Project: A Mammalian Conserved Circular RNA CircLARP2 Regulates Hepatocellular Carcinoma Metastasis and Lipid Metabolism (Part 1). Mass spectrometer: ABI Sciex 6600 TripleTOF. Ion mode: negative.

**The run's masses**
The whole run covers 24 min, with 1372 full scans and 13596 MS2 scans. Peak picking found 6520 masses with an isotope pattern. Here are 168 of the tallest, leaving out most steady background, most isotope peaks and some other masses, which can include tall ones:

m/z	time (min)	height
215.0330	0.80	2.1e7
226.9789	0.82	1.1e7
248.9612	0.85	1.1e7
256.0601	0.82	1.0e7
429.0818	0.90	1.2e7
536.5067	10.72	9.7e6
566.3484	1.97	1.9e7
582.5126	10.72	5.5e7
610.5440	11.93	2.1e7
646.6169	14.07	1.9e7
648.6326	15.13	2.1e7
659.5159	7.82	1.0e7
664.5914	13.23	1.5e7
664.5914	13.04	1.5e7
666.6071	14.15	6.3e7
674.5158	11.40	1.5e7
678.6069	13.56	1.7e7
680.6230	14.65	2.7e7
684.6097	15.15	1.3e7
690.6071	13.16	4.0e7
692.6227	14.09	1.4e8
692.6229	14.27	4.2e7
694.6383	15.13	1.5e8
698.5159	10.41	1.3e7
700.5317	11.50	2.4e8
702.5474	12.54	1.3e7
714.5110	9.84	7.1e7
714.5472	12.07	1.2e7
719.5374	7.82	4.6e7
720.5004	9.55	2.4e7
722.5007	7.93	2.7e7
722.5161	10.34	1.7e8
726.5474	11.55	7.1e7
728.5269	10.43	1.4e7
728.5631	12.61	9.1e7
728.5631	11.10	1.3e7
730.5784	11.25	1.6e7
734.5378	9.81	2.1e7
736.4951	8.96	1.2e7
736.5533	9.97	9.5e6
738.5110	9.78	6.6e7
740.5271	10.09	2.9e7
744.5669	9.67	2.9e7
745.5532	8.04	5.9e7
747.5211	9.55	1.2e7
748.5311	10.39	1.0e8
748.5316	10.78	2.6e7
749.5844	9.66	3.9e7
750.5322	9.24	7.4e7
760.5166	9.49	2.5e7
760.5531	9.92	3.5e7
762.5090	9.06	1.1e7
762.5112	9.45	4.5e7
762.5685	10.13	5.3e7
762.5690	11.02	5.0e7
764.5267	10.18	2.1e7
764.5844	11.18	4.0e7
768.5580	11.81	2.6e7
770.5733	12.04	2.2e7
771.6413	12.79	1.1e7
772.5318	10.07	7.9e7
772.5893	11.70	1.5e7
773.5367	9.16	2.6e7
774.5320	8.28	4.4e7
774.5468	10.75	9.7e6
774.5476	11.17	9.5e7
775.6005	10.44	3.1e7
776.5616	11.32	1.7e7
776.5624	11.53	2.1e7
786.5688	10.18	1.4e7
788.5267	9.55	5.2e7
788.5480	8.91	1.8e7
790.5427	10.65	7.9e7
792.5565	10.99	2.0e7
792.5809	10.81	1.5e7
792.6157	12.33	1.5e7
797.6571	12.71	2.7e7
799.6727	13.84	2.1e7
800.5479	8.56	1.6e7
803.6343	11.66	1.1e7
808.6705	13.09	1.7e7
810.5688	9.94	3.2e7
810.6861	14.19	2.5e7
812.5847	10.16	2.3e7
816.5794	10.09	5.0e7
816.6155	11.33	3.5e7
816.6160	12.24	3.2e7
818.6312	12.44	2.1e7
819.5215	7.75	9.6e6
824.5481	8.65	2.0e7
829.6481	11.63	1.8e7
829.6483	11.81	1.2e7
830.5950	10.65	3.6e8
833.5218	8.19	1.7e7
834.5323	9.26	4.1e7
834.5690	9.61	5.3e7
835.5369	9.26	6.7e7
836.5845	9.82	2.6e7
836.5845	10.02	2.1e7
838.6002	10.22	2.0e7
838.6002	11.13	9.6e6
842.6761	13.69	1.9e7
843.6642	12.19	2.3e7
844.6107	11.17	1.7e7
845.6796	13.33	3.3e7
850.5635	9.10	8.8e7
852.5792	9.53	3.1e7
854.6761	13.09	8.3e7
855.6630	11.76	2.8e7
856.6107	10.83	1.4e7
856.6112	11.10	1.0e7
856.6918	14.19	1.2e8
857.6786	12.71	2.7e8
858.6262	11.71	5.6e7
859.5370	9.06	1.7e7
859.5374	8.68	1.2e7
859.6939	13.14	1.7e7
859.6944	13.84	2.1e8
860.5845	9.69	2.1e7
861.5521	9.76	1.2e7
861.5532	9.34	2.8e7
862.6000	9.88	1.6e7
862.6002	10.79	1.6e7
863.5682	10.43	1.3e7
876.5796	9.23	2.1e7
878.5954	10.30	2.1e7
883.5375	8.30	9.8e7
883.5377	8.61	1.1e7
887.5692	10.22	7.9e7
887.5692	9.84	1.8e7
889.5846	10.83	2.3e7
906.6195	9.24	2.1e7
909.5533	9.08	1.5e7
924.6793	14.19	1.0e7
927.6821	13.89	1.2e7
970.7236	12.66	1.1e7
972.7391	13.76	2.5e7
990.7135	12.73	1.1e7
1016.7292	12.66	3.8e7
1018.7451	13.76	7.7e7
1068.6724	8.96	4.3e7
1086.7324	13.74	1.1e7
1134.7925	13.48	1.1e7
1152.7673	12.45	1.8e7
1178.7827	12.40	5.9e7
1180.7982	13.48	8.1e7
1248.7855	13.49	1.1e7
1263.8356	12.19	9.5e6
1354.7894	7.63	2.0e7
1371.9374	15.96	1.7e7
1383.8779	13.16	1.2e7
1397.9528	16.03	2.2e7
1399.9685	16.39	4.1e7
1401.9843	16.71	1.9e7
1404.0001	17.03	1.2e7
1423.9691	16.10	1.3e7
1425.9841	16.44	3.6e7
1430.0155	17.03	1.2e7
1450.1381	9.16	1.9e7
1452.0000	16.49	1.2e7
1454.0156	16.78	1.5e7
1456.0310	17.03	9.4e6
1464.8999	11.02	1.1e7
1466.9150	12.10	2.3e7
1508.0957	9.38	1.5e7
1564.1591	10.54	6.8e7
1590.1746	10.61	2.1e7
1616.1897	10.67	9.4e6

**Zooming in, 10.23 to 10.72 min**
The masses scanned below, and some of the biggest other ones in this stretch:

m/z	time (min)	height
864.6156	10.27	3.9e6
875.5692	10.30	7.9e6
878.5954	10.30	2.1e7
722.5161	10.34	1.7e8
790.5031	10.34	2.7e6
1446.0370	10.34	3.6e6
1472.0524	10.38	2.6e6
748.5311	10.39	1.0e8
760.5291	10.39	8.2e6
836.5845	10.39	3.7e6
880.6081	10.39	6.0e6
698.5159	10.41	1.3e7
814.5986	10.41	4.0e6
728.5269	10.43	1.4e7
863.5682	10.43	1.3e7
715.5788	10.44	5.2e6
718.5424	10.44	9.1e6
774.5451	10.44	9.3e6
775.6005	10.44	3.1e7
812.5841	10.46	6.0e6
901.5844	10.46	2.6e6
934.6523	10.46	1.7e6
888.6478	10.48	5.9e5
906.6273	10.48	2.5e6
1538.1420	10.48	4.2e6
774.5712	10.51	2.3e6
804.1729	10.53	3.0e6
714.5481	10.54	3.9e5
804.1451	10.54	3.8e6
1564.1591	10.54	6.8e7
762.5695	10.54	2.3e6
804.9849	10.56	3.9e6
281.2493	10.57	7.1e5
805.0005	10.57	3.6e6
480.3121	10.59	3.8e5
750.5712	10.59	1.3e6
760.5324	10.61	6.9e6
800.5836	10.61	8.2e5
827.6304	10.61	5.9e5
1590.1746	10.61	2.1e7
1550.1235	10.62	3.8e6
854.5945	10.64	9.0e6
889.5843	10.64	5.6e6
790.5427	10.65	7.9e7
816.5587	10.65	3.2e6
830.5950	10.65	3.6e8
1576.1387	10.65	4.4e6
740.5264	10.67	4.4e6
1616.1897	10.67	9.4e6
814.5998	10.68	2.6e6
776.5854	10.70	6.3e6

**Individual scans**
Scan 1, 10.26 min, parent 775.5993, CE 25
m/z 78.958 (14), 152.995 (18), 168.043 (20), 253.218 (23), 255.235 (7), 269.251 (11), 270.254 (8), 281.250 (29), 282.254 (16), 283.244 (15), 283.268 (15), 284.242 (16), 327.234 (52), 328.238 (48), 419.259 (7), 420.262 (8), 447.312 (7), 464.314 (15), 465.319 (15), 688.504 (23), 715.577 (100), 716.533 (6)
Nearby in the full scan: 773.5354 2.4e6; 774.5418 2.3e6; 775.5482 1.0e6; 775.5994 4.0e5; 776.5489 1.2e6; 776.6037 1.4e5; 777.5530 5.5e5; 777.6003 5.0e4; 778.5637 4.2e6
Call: Likely the lipid SM 36:1;O2 (C41H83N2O6P, [M+HCOO]-). A better scan would help confirm this. The spectrum may be mixed.
Peak assignments: 168.043 = C4H11NO4P- | 253.218 = C16H29O2- | 255.235 = C16H31O2- | 281.250 = C18H33O2- | 283.244 = C21H31- | 327.234 = C22H31O2- | 419.259 = C28H35O3- | 715.577 = C40H80N2O6P-

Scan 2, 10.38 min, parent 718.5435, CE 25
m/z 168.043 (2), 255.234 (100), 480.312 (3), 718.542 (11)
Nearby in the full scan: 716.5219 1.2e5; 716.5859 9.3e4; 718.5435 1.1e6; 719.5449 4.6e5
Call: Likely the lipid PE 34:0 (C39H78NO8P, [M-H]-).
Peak assignments: 255.234 = C16H31O2- | 718.542 = precursor

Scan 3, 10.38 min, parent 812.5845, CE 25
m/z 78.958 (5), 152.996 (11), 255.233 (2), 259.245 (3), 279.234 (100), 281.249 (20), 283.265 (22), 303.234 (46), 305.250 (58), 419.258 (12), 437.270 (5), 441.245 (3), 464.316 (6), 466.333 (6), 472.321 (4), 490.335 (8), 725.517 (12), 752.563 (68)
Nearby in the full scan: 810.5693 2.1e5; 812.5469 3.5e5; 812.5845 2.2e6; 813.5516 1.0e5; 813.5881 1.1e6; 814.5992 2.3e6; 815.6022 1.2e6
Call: Likely formula C44H82NO7P ([M+HCOO]-, ion C45H83NO9P-).
Peak assignments: 152.996 = C3H6O5P- | 279.234 = C18H31O2- | 281.249 = C18H33O2- | 283.265 = C18H35O2- | 303.234 = C20H31O2- | 305.250 = C20H33O2- | 419.258 = C21H40O6P- | 437.270 = C21H42O7P- | 464.316 = C23H47NO6P- | 466.333 = C23H49NO6P- | 752.563 = C43H79NO7P-

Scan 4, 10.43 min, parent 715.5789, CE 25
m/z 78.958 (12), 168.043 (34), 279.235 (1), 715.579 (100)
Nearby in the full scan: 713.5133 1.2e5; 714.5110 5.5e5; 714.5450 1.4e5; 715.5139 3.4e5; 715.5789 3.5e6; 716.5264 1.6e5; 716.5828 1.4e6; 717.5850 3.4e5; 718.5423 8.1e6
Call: Likely formula C40H81N2O6P ([M-H]-, ion C40H80N2O6P-).
Peak assignments: 168.043 = C4H11NO4P- | 715.579 = precursor

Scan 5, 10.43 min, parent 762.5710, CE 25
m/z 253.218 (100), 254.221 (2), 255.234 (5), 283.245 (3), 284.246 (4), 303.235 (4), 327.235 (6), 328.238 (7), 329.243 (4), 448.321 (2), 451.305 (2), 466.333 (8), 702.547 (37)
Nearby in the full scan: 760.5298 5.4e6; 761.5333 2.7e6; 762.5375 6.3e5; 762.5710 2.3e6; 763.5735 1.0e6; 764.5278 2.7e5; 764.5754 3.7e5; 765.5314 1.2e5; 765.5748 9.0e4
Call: A weak lead: PC O-32:1, C40H80NO7P, [M+HCOO]-.
Peak assignments: 253.218 = C16H29O2- | 255.234 = C16H31O2- | 303.235 = C20H31O2- | 327.235 = C22H31O2- | 466.333 = C23H49NO6P- | 702.547 = C39H77NO7P-

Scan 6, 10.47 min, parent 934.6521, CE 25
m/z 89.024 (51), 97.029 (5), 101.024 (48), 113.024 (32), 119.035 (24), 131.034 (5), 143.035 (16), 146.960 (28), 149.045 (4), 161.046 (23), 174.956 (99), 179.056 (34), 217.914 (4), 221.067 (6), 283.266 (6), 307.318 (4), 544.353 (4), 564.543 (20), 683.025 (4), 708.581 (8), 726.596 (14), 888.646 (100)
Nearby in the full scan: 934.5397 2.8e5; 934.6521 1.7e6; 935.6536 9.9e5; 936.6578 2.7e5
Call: Ion formula C49H92NO15-; adduct and structure open.

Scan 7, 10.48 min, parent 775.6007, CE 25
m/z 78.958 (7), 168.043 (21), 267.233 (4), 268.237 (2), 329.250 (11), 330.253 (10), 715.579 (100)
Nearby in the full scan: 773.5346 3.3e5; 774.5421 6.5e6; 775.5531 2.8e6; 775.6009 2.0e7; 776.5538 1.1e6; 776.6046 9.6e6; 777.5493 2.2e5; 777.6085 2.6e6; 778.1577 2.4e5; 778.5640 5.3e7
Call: [M+HCOO]- of SM 36:1;O2, C41H83N2O6P (rule-based lipid annotation).
Peak assignments: 168.043 = C4H11NO4P- | 329.250 = C22H33O2- | 715.579 = C40H80N2O6P-

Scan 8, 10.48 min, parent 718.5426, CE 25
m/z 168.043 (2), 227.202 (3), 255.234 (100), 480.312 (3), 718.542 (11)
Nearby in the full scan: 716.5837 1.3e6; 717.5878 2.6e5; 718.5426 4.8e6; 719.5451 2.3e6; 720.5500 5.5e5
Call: Ion formula C39H77NO8P-; adduct and structure open.
Peak assignments: 255.234 = C16H31O2- | 718.542 = precursor

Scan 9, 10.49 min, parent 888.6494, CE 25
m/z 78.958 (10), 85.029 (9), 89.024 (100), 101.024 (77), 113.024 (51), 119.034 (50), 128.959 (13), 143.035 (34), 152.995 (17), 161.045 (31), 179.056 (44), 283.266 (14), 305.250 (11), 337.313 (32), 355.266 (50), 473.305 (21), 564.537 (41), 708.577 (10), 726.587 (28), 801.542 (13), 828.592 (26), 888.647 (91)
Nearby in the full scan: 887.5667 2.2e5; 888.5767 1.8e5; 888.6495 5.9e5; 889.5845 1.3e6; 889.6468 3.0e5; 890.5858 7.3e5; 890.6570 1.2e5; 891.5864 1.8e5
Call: Elutes with scan 6, whose fragments include this mass, so it may be a piece broken off in the ion source. Going by this scan only: Best ion formula, uncertain: C48H90NO13-.
Peak assignments: 101.024 = C4H5O3- | 143.035 = C6H7O4- | 161.045 = C6H9O5- | 179.056 = C6H11O6- | 283.266 = C18H35O2- | 305.250 = C20H33O2- | 337.313 = C22H41O2- | 355.266 = C24H35O2- | 564.537 = C36H70NO3- | 801.542 = C43H77O13- | 888.647 = precursor

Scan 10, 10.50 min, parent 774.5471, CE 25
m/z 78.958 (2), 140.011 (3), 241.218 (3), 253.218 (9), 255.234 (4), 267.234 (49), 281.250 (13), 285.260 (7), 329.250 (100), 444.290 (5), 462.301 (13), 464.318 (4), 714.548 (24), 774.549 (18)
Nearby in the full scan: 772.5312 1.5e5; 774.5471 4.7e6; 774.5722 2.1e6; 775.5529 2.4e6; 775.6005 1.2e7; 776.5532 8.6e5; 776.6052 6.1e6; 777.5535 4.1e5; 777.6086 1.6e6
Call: Likely the lipid PE O-40:7 (C45H78NO7P, [M-H]-).
Peak assignments: 253.218 = C16H29O2- | 267.234 = C17H31O2- | 281.250 = C18H33O2- | 285.260 = C21H33- | 329.250 = C22H33O2- | 444.290 = C23H43NO5P- | 462.301 = C23H45NO6P- | 464.318 = C30H42NO3- | 774.549 = precursor

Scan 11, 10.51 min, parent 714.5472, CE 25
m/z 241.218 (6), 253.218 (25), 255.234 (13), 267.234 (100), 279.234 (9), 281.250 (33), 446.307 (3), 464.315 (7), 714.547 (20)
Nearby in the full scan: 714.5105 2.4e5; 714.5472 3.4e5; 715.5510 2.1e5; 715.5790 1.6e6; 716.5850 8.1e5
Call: Likely formula C40H78NO7P ([M-H]-, ion C40H77NO7P-). Likely class: Glycerophospholipids.
Peak assignments: 241.218 = C15H29O2- | 253.218 = C16H29O2- | 255.234 = C16H31O2- | 267.234 = C17H31O2- | 279.234 = C18H31O2- | 281.250 = C18H33O2- | 464.315 = C23H47NO6P- | 714.547 = precursor

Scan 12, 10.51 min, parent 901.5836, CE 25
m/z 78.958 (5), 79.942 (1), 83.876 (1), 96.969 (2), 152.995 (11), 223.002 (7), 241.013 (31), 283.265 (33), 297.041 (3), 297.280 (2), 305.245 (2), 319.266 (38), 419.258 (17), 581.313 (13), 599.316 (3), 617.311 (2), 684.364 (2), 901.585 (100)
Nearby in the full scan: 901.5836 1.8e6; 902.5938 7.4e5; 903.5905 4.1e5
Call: phosphatidylinositol; PI 18:0_21:3; C48H87O13P; [M-H]-. Chain lengths come from the fragments; sn-positions and double-bond positions are open.
Peak assignments: 152.995 = C3H6O5P- | 223.002 = C6H8O7P- | 241.013 = C6H10O8P- | 283.265 = C18H35O2- | 297.041 = C16H9O6- | 319.266 = C21H35O2- | 419.258 = C21H40O6P- | 581.313 = C27H50O11P- | 617.311 = C30H50O11P- | 901.585 = precursor

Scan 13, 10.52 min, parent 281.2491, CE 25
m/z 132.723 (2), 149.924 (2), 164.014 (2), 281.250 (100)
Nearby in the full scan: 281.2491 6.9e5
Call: Ion formula C18H33O2-; adduct and structure open. A better scan would help confirm this.

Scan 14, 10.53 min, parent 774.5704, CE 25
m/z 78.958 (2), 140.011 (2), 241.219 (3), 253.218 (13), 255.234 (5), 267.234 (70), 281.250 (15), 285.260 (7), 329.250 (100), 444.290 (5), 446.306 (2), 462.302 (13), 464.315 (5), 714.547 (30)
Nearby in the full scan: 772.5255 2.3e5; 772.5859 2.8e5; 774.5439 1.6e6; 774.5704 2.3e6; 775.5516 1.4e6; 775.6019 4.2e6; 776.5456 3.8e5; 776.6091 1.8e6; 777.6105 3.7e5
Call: Precursor loses C2H4O2 to 714.547. No formula scored well. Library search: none. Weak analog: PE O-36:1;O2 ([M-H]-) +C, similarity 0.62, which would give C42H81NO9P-.

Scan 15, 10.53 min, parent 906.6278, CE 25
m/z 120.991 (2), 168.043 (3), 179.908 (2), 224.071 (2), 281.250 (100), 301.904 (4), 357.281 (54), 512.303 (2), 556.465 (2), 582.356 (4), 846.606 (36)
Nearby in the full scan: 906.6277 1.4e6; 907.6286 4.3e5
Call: The fragments point to phosphatidylcholine: PC 18:1_24:5, C50H88NO8P, [M+HCOO]-.
Peak assignments: 281.250 = C18H33O2- | 357.281 = C24H37O2- | 846.606 = C49H85NO8P-

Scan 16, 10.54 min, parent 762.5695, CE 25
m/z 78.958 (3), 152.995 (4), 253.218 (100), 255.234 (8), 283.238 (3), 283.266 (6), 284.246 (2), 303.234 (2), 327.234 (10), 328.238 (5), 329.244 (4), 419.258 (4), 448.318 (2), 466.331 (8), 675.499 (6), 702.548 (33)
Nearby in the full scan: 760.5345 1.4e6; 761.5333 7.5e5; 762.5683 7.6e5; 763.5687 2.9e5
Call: A weak lead: PC O-32:1, C40H80NO7P, [M+HCOO]-.
Peak assignments: 253.218 = C16H29O2- | 255.234 = C16H31O2- | 283.266 = C18H35O2- | 327.234 = C22H31O2- | 419.258 = C21H40O6P- | 466.331 = C23H49NO6P- | 675.499 = C37H72O8P- | 702.548 = C39H77NO7P-

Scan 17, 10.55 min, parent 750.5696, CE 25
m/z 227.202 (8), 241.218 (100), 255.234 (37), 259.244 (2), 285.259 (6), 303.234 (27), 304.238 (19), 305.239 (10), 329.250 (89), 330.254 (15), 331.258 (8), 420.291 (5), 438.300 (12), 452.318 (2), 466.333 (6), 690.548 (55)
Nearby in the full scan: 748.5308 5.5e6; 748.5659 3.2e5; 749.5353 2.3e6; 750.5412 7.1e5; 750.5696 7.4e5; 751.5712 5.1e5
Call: A weak lead: PC O-31:0, C39H80NO7P, [M+HCOO]-.
Peak assignments: 227.202 = C14H27O2- | 241.218 = C15H29O2- | 255.234 = C16H31O2- | 285.259 = C21H33- | 303.234 = C20H31O2- | 329.250 = C22H33O2- | 438.300 = C21H45NO6P- | 466.333 = C23H49NO6P- | 690.548 = C38H77NO7P-

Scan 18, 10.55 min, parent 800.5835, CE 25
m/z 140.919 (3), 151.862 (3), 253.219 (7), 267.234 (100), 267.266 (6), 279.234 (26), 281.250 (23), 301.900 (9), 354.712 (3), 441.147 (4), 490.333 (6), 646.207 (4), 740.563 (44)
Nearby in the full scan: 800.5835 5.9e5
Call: Best ion formula, uncertain: C44H83NO9P-.
Peak assignments: 253.219 = C16H29O2- | 267.234 = C17H31O2- | 279.234 = C18H31O2- | 281.250 = C18H33O2- | 490.333 = C25H49NO6P- | 740.563 = C42H79NO7P-

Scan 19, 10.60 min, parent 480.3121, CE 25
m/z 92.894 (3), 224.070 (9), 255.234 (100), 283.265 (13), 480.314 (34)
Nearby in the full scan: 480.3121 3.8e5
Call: Likely formula C23H48NO7P ([M-H]-, ion C23H47NO7P-).
Peak assignments: 224.070 = C7H15NO5P- | 255.234 = C16H31O2- | 283.265 = C18H35O2- | 480.314 = precursor

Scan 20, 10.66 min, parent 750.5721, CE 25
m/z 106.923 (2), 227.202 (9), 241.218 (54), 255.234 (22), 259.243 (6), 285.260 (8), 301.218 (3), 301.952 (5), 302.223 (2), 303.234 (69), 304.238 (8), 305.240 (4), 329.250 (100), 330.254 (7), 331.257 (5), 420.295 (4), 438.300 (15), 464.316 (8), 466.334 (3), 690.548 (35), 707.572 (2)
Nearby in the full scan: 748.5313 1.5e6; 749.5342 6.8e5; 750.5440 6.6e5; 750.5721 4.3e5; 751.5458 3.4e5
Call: A weak lead: PC O-31:0, C39H80NO7P, [M+HCOO]-. The spectrum may be mixed.
Peak assignments: 227.202 = C14H27O2- | 241.218 = C15H29O2- | 255.234 = C16H31O2- | 259.243 = C19H31- | 285.260 = C21H33- | 303.234 = C20H31O2- | 329.250 = C22H33O2- | 438.300 = C21H45NO6P- | 464.316 = C23H47NO6P- | 690.548 = C38H77NO7P-

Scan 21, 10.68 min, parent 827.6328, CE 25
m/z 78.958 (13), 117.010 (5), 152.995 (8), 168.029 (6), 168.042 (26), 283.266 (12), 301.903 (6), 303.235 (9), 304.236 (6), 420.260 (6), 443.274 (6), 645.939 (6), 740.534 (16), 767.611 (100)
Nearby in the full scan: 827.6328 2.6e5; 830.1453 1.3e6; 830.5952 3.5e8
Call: [M+HCOO]- of SM 40:3;O2, C45H87N2O6P.
Peak assignments: 283.266 = C18H35O2- | 303.235 = C20H31O2- | 443.274 = C27H40O3P- | 767.611 = C44H84N2O6P-

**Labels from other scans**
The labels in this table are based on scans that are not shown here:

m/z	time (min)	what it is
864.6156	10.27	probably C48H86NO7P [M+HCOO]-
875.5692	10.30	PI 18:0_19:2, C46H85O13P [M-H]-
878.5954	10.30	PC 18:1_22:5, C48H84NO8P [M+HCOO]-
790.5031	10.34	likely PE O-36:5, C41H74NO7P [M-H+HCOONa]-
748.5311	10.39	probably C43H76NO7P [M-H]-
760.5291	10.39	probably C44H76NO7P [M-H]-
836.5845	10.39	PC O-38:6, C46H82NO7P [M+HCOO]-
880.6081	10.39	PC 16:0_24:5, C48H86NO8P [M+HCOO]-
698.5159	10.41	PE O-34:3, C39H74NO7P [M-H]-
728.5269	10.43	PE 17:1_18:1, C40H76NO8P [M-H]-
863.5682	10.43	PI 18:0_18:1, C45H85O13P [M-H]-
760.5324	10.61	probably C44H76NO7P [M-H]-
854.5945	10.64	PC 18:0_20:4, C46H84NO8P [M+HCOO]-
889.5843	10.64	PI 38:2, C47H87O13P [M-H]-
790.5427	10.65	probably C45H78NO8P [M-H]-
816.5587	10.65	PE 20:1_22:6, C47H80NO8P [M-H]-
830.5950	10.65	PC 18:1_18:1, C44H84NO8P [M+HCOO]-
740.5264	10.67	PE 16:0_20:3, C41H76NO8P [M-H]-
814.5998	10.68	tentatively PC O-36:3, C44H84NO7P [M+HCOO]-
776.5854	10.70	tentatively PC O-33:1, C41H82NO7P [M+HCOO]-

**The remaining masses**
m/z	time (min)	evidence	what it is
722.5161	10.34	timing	probably [M-H]- of the molecule that gives 790.5031 (likely PE O-36:5)
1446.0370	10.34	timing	probably [2M-H]- of the molecule that gives 790.5031 (likely PE O-36:5)
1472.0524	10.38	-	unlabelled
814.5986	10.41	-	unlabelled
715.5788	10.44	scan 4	probably C40H81N2O6P [M-H]-
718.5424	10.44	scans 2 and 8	likely PE 34:0, C39H78NO8P [M-H]-
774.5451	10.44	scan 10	likely PE O-40:7, C45H78NO7P [M-H]-
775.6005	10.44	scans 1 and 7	likely SM 36:1;O2, C41H83N2O6P [M+HCOO]- (the spectrum may be mixed)
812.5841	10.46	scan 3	probably C44H82NO7P [M+HCOO]-
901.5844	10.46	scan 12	PI 18:0_21:3, C48H87O13P [M-H]-
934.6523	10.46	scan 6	probably C49H92NO15-
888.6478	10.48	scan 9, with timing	C48H90NO13-, probably an in-source fragment of the molecule that gives 934.6523 (C49H92NO15-)
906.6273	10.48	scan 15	PC 18:1_24:5, C50H88NO8P [M+HCOO]-
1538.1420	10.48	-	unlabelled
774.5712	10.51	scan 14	unlabelled
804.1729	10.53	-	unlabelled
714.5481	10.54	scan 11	probably C40H78NO7P [M-H]-
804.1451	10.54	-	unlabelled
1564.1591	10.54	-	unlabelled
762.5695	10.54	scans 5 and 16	tentatively PC O-32:1, C40H80NO7P [M+HCOO]-
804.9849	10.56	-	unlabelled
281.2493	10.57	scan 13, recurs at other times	probably C18H33O2- (perhaps background, or a peak's tail)
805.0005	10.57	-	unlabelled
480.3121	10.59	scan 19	probably C23H48NO7P [M-H]-
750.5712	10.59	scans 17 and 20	tentatively PC O-31:0, C39H80NO7P [M+HCOO]-
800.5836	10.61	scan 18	tentatively C44H83NO9P-
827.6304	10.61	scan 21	SM 40:3;O2, C45H87N2O6P [M+HCOO]-
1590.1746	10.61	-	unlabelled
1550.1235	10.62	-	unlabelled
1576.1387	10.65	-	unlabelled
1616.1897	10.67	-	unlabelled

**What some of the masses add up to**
- At 10.34 min, 3 masses probably come from one molecule, likely PE O-36:5 (C41H74NO7P): 790.5031 [M-H+HCOONa]-, 722.5161 [M-H]- and 1446.0370 [2M-H]-.